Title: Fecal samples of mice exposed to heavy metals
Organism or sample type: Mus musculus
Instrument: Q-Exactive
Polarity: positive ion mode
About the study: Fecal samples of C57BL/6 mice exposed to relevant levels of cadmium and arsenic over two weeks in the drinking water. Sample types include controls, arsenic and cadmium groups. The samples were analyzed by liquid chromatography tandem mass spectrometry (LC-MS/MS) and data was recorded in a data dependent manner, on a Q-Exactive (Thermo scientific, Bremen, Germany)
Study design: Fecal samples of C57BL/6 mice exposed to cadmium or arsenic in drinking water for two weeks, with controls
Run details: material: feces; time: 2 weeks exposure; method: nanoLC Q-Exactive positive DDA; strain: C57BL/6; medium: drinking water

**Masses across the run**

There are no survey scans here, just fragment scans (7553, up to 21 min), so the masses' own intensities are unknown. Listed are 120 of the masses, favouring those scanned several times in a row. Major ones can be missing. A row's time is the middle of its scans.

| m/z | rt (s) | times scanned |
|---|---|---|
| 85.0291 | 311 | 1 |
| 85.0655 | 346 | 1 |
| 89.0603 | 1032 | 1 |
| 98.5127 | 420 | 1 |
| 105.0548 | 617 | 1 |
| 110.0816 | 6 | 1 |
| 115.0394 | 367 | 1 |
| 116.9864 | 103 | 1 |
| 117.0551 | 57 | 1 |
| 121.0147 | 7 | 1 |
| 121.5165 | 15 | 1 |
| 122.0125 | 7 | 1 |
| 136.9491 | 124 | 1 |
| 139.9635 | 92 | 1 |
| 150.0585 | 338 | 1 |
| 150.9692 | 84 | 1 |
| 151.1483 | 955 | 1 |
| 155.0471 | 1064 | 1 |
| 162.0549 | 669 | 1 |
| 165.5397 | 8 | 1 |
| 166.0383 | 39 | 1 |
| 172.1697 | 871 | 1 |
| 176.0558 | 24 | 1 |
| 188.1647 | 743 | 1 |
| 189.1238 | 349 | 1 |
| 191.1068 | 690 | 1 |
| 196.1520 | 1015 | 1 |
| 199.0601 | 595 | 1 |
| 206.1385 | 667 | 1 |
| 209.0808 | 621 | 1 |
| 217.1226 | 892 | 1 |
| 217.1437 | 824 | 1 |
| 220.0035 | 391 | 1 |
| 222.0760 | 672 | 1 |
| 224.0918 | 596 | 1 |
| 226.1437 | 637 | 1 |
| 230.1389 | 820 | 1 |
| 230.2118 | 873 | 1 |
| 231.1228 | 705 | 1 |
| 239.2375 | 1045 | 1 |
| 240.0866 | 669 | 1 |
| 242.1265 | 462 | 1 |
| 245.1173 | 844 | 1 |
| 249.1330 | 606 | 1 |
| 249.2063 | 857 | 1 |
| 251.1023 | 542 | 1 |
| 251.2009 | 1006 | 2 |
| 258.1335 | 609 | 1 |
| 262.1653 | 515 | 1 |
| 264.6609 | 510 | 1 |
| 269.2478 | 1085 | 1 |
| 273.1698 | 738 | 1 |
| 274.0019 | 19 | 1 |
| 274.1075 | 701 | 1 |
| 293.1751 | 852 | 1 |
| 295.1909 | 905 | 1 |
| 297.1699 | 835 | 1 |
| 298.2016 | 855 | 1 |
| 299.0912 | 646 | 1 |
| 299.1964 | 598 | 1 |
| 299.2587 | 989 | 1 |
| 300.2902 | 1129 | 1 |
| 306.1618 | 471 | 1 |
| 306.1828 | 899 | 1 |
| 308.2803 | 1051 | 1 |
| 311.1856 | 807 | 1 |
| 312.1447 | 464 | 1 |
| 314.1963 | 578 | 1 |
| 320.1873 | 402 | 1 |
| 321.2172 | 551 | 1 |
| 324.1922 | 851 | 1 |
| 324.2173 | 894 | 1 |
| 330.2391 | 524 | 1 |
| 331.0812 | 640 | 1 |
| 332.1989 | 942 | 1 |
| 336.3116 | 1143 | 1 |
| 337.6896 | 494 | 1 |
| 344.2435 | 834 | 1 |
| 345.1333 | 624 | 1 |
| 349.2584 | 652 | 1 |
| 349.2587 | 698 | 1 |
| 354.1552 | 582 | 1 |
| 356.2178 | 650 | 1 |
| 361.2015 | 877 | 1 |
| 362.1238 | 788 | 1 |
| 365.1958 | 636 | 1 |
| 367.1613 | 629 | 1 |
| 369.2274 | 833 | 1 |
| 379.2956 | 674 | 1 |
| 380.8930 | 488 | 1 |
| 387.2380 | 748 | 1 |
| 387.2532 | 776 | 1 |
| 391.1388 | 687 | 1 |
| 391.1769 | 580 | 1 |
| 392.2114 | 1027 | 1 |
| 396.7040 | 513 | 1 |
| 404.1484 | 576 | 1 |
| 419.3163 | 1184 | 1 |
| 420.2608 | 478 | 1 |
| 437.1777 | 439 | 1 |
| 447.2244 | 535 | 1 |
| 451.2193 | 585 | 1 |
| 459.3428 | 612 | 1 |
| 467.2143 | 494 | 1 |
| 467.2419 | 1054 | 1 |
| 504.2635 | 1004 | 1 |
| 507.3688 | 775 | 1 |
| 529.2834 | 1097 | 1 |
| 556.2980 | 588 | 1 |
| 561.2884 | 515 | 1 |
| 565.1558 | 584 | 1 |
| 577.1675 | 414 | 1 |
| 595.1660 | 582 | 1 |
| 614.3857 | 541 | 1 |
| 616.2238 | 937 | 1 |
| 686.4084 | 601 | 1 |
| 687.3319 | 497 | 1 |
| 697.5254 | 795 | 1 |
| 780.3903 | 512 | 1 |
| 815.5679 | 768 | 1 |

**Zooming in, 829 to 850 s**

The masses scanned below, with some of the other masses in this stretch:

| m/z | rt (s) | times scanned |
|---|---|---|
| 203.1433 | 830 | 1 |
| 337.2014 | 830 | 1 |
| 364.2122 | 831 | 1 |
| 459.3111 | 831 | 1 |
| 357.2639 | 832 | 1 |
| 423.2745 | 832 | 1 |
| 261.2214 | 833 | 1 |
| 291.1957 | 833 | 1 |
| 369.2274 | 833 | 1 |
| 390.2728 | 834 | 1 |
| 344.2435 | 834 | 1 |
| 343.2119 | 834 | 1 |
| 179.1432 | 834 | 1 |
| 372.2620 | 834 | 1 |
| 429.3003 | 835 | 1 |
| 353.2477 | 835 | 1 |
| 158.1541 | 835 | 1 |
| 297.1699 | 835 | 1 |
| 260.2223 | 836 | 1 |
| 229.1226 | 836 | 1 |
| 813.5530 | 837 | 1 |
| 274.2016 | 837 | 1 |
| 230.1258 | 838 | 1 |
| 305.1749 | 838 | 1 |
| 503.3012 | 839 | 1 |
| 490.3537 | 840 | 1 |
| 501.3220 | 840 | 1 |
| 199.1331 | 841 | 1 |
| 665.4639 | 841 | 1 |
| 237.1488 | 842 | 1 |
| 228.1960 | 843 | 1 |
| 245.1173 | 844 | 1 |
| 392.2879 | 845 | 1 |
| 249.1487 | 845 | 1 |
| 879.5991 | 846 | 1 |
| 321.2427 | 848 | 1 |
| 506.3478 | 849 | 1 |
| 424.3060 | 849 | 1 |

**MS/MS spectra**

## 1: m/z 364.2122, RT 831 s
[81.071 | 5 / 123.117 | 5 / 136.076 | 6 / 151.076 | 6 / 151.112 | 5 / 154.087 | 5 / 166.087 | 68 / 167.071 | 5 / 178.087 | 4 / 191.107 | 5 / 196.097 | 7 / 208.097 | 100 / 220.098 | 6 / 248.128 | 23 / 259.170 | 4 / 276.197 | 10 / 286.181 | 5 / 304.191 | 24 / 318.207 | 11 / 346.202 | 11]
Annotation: Ion C20H30NO5+, likely [M+H]+ of C20H29NO5; structure open. Confidence 0.90.
Peak formulas, by exact mass: 81.071 C6H9+ | 123.117 C9H15+ | 136.076 C8H10NO+ | 151.076 C9H11O2+ | 151.112 C10H15O+ | 154.087 C8H12NO2+ | 166.087 C9H12NO2+ | 167.071 C9H11O3+ | 178.087 C10H12NO2+ | 191.107 C12H15O2+ | 196.097 C10H14NO3+ | 208.097 C11H14NO3+ | 220.098 C12H14NO3+ | 248.128 C14H18NO3+ | 259.170 C17H23O2+ | 276.197 C17H26NO2+ | 286.181 C18H24NO2+ | 304.191 C18H26NO3+ | 318.207 C19H28NO3+ | 346.202 C20H28NO4+

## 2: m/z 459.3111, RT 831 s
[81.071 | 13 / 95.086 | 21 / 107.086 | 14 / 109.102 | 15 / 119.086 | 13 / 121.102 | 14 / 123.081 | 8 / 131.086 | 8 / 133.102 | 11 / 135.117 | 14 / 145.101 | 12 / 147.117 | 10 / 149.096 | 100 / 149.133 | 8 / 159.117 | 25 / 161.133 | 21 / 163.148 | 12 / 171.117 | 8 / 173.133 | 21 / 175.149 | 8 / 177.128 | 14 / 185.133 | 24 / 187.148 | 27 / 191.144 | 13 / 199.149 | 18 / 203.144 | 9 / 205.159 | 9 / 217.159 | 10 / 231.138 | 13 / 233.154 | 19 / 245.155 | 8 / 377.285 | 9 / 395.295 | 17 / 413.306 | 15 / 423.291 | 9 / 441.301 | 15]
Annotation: Ion formula C28H43O5+; adduct and structure open. Confidence 1.00.
Peak formulas, by exact mass: 81.071 C6H9+ | 95.086 C7H11+ | 107.086 C8H11+ | 109.102 C8H13+ | 119.086 C9H11+ | 121.102 C9H13+ | 123.081 C8H11O+ | 131.086 C10H11+ | 133.102 C10H13+ | 135.117 C10H15+ | 145.101 C11H13+ | 147.117 C11H15+ | 149.096 C10H13O+ | 149.133 C11H17+ | 159.117 C12H15+ | 161.133 C12H17+ | 163.148 C12H19+ | 171.117 C13H15+ | 173.133 C13H17+ | 175.149 C13H19+ | 177.128 C12H17O+ | 185.133 C14H17+ | 187.148 C14H19+ | 191.144 C13H19O+ | 199.149 C15H19+ | 203.144 C14H19O+ | 205.159 C14H21O+ | 217.159 C15H21O+ | 231.138 C15H19O2+ | 233.154 C15H21O2+ | 245.155 C16H21O2+ | 377.285 C27H37O+ | 395.295 C27H39O2+ | 413.306 C27H41O3+ | 423.291 C28H39O3+ | 441.301 C28H41O4+

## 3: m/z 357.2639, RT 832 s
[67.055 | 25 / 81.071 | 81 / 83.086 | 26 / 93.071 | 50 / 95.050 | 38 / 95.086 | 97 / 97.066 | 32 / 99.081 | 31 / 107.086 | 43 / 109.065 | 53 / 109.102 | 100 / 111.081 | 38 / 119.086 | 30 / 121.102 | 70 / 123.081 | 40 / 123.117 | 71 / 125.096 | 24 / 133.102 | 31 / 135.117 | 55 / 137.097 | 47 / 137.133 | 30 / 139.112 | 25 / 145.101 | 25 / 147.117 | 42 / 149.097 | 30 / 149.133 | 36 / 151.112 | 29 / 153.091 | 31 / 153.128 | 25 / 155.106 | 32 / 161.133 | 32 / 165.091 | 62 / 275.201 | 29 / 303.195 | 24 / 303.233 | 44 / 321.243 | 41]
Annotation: Ion C20H37O5+, likely [M+H]+ of C20H36O5; structure open. Confidence 0.78.
Peak formulas, by exact mass: 67.055 C5H7+ | 81.071 C6H9+ | 83.086 C6H11+ | 93.071 C7H9+ | 95.050 C6H7O+ | 95.086 C7H11+ | 97.066 C6H9O+ | 99.081 C6H11O+ | 107.086 C8H11+ | 109.065 C7H9O+ | 109.102 C8H13+ | 111.081 C7H11O+ | 119.086 C9H11+ | 121.102 C9H13+ | 123.081 C8H11O+ | 123.117 C9H15+ | 125.096 C8H13O+ | 133.102 C10H13+ | 135.117 C10H15+ | 137.097 C9H13O+ | 137.133 C10H17+ | 139.112 C9H15O+ | 145.101 C11H13+ | 147.117 C11H15+ | 149.097 C10H13O+ | 149.133 C11H17+ | 151.112 C10H15O+ | 153.091 C9H13O2+ | 153.128 C10H17O+ | 155.106 C9H15O2+ | 161.133 C12H17+ | 165.091 C10H13O2+ | 275.201 C18H27O2+ | 303.233 C20H31O2+ | 321.243 C20H33O3+

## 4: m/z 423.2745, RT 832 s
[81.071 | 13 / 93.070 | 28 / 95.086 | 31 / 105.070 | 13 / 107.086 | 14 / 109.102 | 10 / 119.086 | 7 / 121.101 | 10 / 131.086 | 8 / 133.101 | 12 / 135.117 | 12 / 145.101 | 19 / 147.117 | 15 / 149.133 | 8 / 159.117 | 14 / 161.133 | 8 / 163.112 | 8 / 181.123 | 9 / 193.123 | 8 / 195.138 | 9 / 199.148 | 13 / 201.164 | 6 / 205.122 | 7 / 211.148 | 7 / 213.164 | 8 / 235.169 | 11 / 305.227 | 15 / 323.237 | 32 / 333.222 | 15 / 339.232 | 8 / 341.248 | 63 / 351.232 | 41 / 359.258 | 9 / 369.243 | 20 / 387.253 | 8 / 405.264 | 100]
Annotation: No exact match. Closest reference: 12-Ketolithocholic acid, CC(CCC(=O)O)C1CCC2C3CCC4CC(O)CCC4(C)C3CC(=O)C12C ([M+H]+ 391.2843), shifted by +31.9898 (+O2). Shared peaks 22, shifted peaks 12. That gives C24H38O6 ([M+H]+). The formula is firmer than the structure.
Peak formulas, by exact mass: 81.071 C6H9+ | 93.070 C7H9+ | 95.086 C7H11+ | 105.070 C8H9+ | 107.086 C8H11+ | 109.102 C8H13+ | 119.086 C9H11+ | 121.101 C9H13+ | 131.086 C10H11+ | 133.101 C10H13+ | 135.117 C10H15+ | 145.101 C11H13+ | 147.117 C11H15+ | 149.133 C11H17+ | 159.117 C12H15+ | 161.133 C12H17+ | 181.123 C11H17O2+ | 193.123 C12H17O2+ | 195.138 C12H19O2+ | 199.148 C15H19+ | 201.164 C15H21+ | 205.122 C13H17O2+ | 213.164 C16H21+ | 341.248 C23H33O2+ | 351.232 C24H31O2+ | 359.258 C23H35O3+ | 369.243 C24H33O3+ | 387.253 C24H35O4+ | 405.264 C24H37O5+

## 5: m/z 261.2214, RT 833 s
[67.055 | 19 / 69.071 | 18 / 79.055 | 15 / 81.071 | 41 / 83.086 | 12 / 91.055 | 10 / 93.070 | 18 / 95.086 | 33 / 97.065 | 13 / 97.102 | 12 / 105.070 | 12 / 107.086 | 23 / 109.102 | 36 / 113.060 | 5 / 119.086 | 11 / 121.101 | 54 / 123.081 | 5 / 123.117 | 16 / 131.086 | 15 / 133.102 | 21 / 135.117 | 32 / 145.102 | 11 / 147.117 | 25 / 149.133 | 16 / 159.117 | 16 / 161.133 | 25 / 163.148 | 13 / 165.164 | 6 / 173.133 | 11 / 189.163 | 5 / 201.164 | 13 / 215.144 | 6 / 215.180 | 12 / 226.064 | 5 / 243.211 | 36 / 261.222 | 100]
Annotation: Ion formula C18H29O+; adduct and structure open. Confidence 1.00.
Peak formulas, by exact mass: 67.055 C5H7+ | 69.071 C5H9+ | 79.055 C6H7+ | 81.071 C6H9+ | 83.086 C6H11+ | 91.055 C7H7+ | 93.070 C7H9+ | 95.086 C7H11+ | 97.065 C6H9O+ | 97.102 C7H13+ | 105.070 C8H9+ | 107.086 C8H11+ | 109.102 C8H13+ | 119.086 C9H11+ | 121.101 C9H13+ | 123.081 C8H11O+ | 123.117 C9H15+ | 131.086 C10H11+ | 133.102 C10H13+ | 135.117 C10H15+ | 145.102 C11H13+ | 147.117 C11H15+ | 149.133 C11H17+ | 159.117 C12H15+ | 161.133 C12H17+ | 163.148 C12H19+ | 165.164 C12H21+ | 173.133 C13H17+ | 201.164 C15H21+ | 215.180 C16H23+ | 243.211 C18H27+ | 261.222 precursor

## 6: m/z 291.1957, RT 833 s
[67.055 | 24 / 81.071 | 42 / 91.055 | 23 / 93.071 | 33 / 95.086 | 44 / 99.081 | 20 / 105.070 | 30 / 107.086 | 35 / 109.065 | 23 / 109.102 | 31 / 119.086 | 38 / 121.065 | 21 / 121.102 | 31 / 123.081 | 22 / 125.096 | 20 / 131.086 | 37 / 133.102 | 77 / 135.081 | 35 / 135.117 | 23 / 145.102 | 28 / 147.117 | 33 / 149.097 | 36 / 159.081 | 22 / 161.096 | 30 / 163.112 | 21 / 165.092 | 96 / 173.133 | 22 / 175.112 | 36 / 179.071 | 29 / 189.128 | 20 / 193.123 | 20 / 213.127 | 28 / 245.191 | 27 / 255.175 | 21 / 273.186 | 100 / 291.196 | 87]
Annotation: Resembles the [M+H-H2O]+ spectrum of FA 18:4;O (m/z 275.2006); the precursor differs by +O. 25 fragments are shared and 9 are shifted. Ion formula C18H27O3+. The scaffold is a hypothesis.
Peak formulas, by exact mass: 67.055 C5H7+ | 81.071 C6H9+ | 91.055 C7H7+ | 93.071 C7H9+ | 95.086 C7H11+ | 99.081 C6H11O+ | 105.070 C8H9+ | 107.086 C8H11+ | 109.065 C7H9O+ | 109.102 C8H13+ | 119.086 C9H11+ | 121.065 C8H9O+ | 121.102 C9H13+ | 123.081 C8H11O+ | 125.096 C8H13O+ | 131.086 C10H11+ | 133.102 C10H13+ | 135.081 C9H11O+ | 135.117 C10H15+ | 145.102 C11H13+ | 147.117 C11H15+ | 149.097 C10H13O+ | 159.081 C11H11O+ | 161.096 C11H13O+ | 163.112 C11H15O+ | 165.092 C10H13O2+ | 173.133 C13H17+ | 175.112 C12H15O+ | 189.128 C13H17O+ | 245.191 C17H25O+ | 273.186 C18H25O2+ | 291.196 precursor

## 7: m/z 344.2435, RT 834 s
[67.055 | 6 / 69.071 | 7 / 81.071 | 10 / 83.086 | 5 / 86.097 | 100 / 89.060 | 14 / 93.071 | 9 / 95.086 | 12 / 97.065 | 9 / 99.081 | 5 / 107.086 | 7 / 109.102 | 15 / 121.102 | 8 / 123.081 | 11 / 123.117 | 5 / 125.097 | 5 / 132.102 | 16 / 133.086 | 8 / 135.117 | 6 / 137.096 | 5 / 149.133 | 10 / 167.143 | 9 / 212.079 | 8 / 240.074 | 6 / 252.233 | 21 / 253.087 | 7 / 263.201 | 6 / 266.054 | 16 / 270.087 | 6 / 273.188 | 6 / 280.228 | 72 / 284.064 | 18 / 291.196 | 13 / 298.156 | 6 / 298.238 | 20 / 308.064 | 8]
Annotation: Ion C18H34NO5+, likely [M+H]+ of C18H33NO5; structure open. Confidence 0.95.
Peak formulas, by exact mass: 67.055 C5H7+ | 69.071 C5H9+ | 81.071 C6H9+ | 83.086 C6H11+ | 86.097 C5H12N+ | 93.071 C7H9+ | 95.086 C7H11+ | 97.065 C6H9O+ | 99.081 C6H11O+ | 107.086 C8H11+ | 109.102 C8H13+ | 121.102 C9H13+ | 123.081 C8H11O+ | 123.117 C9H15+ | 125.097 C8H13O+ | 132.102 C6H14NO2+ | 135.117 C10H15+ | 137.096 C9H13O+ | 149.133 C11H17+ | 167.143 C11H19O+ | 252.233 C16H30NO+ | 263.201 C17H27O2+ | 280.228 C17H30NO2+ | 291.196 C18H27O3+ | 298.238 C17H32NO3+
Candidates for C18H33NO5 [M+H]+, with the chance of each: 8% CC(C)CC(NC(=O)CCCCCCCCCCC(=O)O)C(=O)O (in silico) | 4% CCC(C)C(NC(=O)CCCCCCCCCCC(=O)O)C(=O)O (in silico) | 88% none of these

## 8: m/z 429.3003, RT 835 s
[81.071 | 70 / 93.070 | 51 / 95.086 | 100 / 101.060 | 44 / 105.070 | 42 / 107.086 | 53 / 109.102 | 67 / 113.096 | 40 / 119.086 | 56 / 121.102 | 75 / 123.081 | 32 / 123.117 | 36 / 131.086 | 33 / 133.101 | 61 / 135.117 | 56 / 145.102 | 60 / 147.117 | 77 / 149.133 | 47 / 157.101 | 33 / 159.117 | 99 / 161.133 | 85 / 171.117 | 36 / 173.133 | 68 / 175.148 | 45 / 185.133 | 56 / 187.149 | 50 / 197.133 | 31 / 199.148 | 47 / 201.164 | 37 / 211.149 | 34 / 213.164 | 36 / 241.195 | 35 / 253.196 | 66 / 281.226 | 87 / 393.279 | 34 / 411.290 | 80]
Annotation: Ion formula C27H41O4+; adduct and structure open. Confidence 1.00.
Peak formulas, by exact mass: 81.071 C6H9+ | 93.070 C7H9+ | 95.086 C7H11+ | 101.060 C5H9O2+ | 105.070 C8H9+ | 107.086 C8H11+ | 109.102 C8H13+ | 113.096 C7H13O+ | 119.086 C9H11+ | 121.102 C9H13+ | 123.081 C8H11O+ | 123.117 C9H15+ | 131.086 C10H11+ | 133.101 C10H13+ | 135.117 C10H15+ | 145.102 C11H13+ | 147.117 C11H15+ | 149.133 C11H17+ | 157.101 C12H13+ | 159.117 C12H15+ | 161.133 C12H17+ | 171.117 C13H15+ | 173.133 C13H17+ | 175.148 C13H19+ | 185.133 C14H17+ | 187.149 C14H19+ | 197.133 C15H17+ | 199.148 C15H19+ | 201.164 C15H21+ | 211.149 C16H19+ | 213.164 C16H21+ | 241.195 C18H25+ | 253.196 C19H25+ | 281.226 C21H29+ | 393.279 C27H37O2+ | 411.290 C27H39O3+

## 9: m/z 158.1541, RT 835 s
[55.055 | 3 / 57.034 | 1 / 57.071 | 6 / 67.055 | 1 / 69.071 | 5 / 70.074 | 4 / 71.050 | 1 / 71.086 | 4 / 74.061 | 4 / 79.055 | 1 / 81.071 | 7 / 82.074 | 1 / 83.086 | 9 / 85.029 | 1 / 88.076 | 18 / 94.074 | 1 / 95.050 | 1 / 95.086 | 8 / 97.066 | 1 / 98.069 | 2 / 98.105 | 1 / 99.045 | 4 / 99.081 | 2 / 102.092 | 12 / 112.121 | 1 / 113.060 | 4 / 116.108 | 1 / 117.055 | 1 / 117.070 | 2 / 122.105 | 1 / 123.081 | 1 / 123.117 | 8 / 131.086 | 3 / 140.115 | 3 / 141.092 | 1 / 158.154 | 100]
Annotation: Ion C9H20NO+, likely [M+H]+ of C9H19NO; structure open. Confidence 0.92.
Peak formulas, by exact mass: 55.055 C4H7+ | 57.034 C3H5O+ | 57.071 C4H9+ | 67.055 C5H7+ | 69.071 C5H9+ | 71.050 C4H7O+ | 71.086 C5H11+ | 74.061 C3H8NO+ | 79.055 C6H7+ | 81.071 C6H9+ | 83.086 C6H11+ | 88.076 C4H10NO+ | 95.086 C7H11+ | 99.081 C6H11O+ | 102.092 C5H12NO+ | 116.108 C6H14NO+ | 123.117 C9H15+ | 158.154 precursor
Candidates for C9H19NO [M+H]+, with the chance of each: 33% Nonanamide, CCCCCCCCC(N)=O | 67% none of these

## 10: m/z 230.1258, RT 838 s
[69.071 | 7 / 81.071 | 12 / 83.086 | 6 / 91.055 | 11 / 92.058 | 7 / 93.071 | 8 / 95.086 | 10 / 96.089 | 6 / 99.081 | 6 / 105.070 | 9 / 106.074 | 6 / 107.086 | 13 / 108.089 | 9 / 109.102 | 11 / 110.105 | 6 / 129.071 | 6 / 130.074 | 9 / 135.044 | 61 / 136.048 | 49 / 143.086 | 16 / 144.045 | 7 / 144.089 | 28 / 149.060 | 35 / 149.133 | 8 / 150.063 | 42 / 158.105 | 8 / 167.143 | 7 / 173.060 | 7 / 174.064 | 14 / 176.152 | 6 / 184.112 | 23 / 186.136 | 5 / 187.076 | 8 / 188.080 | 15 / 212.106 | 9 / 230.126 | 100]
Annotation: Ion formula C15H17O2+; adduct and structure open. The selected precursor is its M+1 isotope peak.

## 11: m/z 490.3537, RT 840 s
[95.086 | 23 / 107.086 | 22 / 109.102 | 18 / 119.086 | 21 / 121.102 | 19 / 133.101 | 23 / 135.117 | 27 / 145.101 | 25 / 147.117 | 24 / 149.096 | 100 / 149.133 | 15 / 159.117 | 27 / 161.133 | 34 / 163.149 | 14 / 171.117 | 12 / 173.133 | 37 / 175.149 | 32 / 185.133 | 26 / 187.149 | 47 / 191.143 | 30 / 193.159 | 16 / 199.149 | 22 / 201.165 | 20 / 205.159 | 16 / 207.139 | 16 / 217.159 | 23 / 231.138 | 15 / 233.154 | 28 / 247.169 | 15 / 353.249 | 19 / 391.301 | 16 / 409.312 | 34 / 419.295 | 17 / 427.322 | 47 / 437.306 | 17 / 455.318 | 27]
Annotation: Ion formula C29H48NO5+; adduct and structure open. Confidence 0.94.
Peak formulas, by exact mass: 95.086 C7H11+ | 107.086 C8H11+ | 109.102 C8H13+ | 119.086 C9H11+ | 121.102 C9H13+ | 133.101 C10H13+ | 135.117 C10H15+ | 145.101 C11H13+ | 147.117 C11H15+ | 149.096 C10H13O+ | 149.133 C11H17+ | 159.117 C12H15+ | 161.133 C12H17+ | 163.149 C12H19+ | 171.117 C13H15+ | 173.133 C13H17+ | 175.149 C13H19+ | 185.133 C14H17+ | 187.149 C14H19+ | 191.143 C13H19O+ | 193.159 C13H21O+ | 199.149 C15H19+ | 201.165 C15H21+ | 205.159 C14H21O+ | 207.139 C13H19O2+ | 217.159 C15H21O+ | 231.138 C15H19O2+ | 233.154 C15H21O2+ | 247.169 C16H23O2+ | 391.301 C28H39O+ | 409.312 C28H41O2+ | 419.295 C29H39O2+ | 427.322 C28H43O3+ | 437.306 C29H41O3+ | 455.318 C29H43O4+

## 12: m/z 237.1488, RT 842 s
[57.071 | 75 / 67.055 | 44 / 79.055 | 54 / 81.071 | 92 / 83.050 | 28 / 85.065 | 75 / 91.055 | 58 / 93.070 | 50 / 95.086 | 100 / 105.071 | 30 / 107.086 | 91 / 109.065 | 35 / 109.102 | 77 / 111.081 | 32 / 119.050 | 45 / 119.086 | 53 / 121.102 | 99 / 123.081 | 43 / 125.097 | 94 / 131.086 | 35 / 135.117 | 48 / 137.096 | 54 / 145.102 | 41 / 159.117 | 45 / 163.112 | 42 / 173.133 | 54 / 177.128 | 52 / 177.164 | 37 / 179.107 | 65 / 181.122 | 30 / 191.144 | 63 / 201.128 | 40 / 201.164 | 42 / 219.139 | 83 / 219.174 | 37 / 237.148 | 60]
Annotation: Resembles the [M+H]+ spectrum of Walleminone (C=C1CC(O)C(O)C(C)C(=O)CC2C1CC2(C)C, m/z 253.1798); the precursor differs by -CH4. 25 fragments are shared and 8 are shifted. So [M+H]+ of C14H20O3. Treat the relationship as a lead only.
Peak formulas, by exact mass: 57.071 C4H9+ | 67.055 C5H7+ | 79.055 C6H7+ | 81.071 C6H9+ | 83.050 C5H7O+ | 85.065 C5H9O+ | 91.055 C7H7+ | 93.070 C7H9+ | 95.086 C7H11+ | 105.071 C8H9+ | 107.086 C8H11+ | 109.065 C7H9O+ | 109.102 C8H13+ | 111.081 C7H11O+ | 119.086 C9H11+ | 121.102 C9H13+ | 123.081 C8H11O+ | 125.097 C8H13O+ | 131.086 C10H11+ | 135.117 C10H15+ | 137.096 C9H13O+ | 145.102 C11H13+ | 159.117 C12H15+ | 163.112 C11H15O+ | 173.133 C13H17+ | 179.107 C11H15O2+ | 181.122 C11H17O2+ | 201.128 C14H17O+ | 219.139 C14H19O2+ | 237.148 precursor

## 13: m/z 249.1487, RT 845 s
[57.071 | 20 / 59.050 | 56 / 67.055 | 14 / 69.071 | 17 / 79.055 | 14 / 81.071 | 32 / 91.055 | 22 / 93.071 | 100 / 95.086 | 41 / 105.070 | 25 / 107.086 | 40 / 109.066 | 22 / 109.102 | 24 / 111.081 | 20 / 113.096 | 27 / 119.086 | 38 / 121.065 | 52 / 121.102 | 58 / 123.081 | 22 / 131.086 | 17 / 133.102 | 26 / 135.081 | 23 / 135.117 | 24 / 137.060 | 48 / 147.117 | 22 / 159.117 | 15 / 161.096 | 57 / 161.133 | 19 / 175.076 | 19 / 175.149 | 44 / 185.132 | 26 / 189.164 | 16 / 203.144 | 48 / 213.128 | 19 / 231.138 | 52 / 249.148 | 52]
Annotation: Tentative: parthenolide (C15H20O3, [M+H]+), CC1=CCCC2(C)OC2C2OC(=O)C(=C)C2CC1, or a close isomer.
Peak formulas, by exact mass: 67.055 C5H7+ | 69.071 C5H9+ | 79.055 C6H7+ | 81.071 C6H9+ | 91.055 C7H7+ | 93.071 C7H9+ | 95.086 C7H11+ | 105.070 C8H9+ | 107.086 C8H11+ | 109.066 C7H9O+ | 109.102 C8H13+ | 119.086 C9H11+ | 121.065 C8H9O+ | 121.102 C9H13+ | 123.081 C8H11O+ | 131.086 C10H11+ | 133.102 C10H13+ | 137.060 C8H9O2+ | 147.117 C11H15+ | 159.117 C12H15+ | 161.096 C11H13O+ | 161.133 C12H17+ | 175.076 C11H11O2+ | 175.149 C13H19+ | 185.132 C14H17+ | 203.144 C14H19O+ | 213.128 C15H17O+ | 231.138 C15H19O2+ | 249.148 precursor

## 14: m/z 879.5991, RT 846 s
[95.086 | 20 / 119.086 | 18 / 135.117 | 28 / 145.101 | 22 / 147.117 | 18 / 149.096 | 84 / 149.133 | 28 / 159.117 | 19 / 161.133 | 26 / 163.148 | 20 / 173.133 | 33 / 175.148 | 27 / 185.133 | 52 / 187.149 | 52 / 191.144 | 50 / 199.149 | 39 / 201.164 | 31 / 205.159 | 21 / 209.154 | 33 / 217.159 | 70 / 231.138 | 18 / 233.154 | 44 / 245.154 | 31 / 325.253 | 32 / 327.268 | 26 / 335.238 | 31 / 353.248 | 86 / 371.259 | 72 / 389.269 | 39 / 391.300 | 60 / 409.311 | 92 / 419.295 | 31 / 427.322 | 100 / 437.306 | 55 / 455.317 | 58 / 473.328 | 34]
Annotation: By mass alone: 173.133 C13H17+, 163.148 C12H19+, 161.133 C12H17+, 159.117 C12H15+, 149.133 C11H17+, 147.117 C11H15+, 145.101 C11H13+, 135.117 C10H15+, 119.086 C9H11+, 95.086 C7H11+.

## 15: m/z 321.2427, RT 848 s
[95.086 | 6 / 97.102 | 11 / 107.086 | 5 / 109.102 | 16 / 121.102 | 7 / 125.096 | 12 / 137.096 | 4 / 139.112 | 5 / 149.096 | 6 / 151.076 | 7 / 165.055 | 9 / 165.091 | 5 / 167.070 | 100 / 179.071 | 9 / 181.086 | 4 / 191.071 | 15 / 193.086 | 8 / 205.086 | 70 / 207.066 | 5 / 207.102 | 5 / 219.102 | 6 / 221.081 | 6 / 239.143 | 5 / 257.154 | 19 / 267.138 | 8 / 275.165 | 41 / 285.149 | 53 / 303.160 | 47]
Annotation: Ion formula C20H33O3+; adduct and structure open. Much of the strong signal is not assigned to this ion.

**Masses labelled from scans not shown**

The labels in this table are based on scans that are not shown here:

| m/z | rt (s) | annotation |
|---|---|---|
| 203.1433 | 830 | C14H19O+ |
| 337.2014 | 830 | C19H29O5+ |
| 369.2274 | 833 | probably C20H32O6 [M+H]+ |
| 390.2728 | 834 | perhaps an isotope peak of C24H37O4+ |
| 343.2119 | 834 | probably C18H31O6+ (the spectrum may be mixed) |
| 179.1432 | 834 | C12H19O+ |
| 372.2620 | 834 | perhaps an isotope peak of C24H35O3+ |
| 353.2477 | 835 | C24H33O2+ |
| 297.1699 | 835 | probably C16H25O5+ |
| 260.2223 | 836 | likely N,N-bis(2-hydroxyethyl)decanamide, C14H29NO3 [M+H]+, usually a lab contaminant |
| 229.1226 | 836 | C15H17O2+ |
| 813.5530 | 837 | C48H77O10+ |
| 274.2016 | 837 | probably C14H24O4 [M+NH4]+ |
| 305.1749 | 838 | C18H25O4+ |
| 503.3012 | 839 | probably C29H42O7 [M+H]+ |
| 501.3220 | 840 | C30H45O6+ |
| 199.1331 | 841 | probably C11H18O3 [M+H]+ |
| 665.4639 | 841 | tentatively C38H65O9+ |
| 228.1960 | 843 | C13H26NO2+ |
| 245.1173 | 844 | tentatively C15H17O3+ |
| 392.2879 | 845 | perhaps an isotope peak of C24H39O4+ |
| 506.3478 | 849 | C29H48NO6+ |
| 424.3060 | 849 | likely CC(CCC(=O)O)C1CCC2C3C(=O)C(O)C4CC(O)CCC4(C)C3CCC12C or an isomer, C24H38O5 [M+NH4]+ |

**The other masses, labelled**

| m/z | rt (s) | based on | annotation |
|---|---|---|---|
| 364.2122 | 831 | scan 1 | probably C20H29NO5 [M+H]+ |
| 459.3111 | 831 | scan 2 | C28H43O5+ |
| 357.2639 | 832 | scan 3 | probably C20H36O5 [M+H]+ |
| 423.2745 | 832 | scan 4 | probably C24H38O6 [M+H]+ |
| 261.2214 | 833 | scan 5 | C18H29O+ |
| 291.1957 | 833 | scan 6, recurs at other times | C18H27O3+ (perhaps background, or a peak's tail) |
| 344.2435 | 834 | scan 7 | probably C18H33NO5 [M+H]+ |
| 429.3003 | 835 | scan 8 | C27H41O4+ |
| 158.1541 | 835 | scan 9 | probably C9H19NO [M+H]+ |
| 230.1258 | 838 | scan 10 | perhaps an isotope peak of C15H17O2+ |
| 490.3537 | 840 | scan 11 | C29H48NO5+ |
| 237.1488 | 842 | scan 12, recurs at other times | probably C14H20O3 [M+H]+ (perhaps background, or a peak's tail) |
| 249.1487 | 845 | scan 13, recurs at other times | tentatively parthenolide or an isomer, C15H20O3 [M+H]+ (perhaps background, or a peak's tail) |
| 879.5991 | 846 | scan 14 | unknown |
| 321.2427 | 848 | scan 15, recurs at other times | probably C20H33O3+ (the spectrum may be mixed) (perhaps background, or a peak's tail) |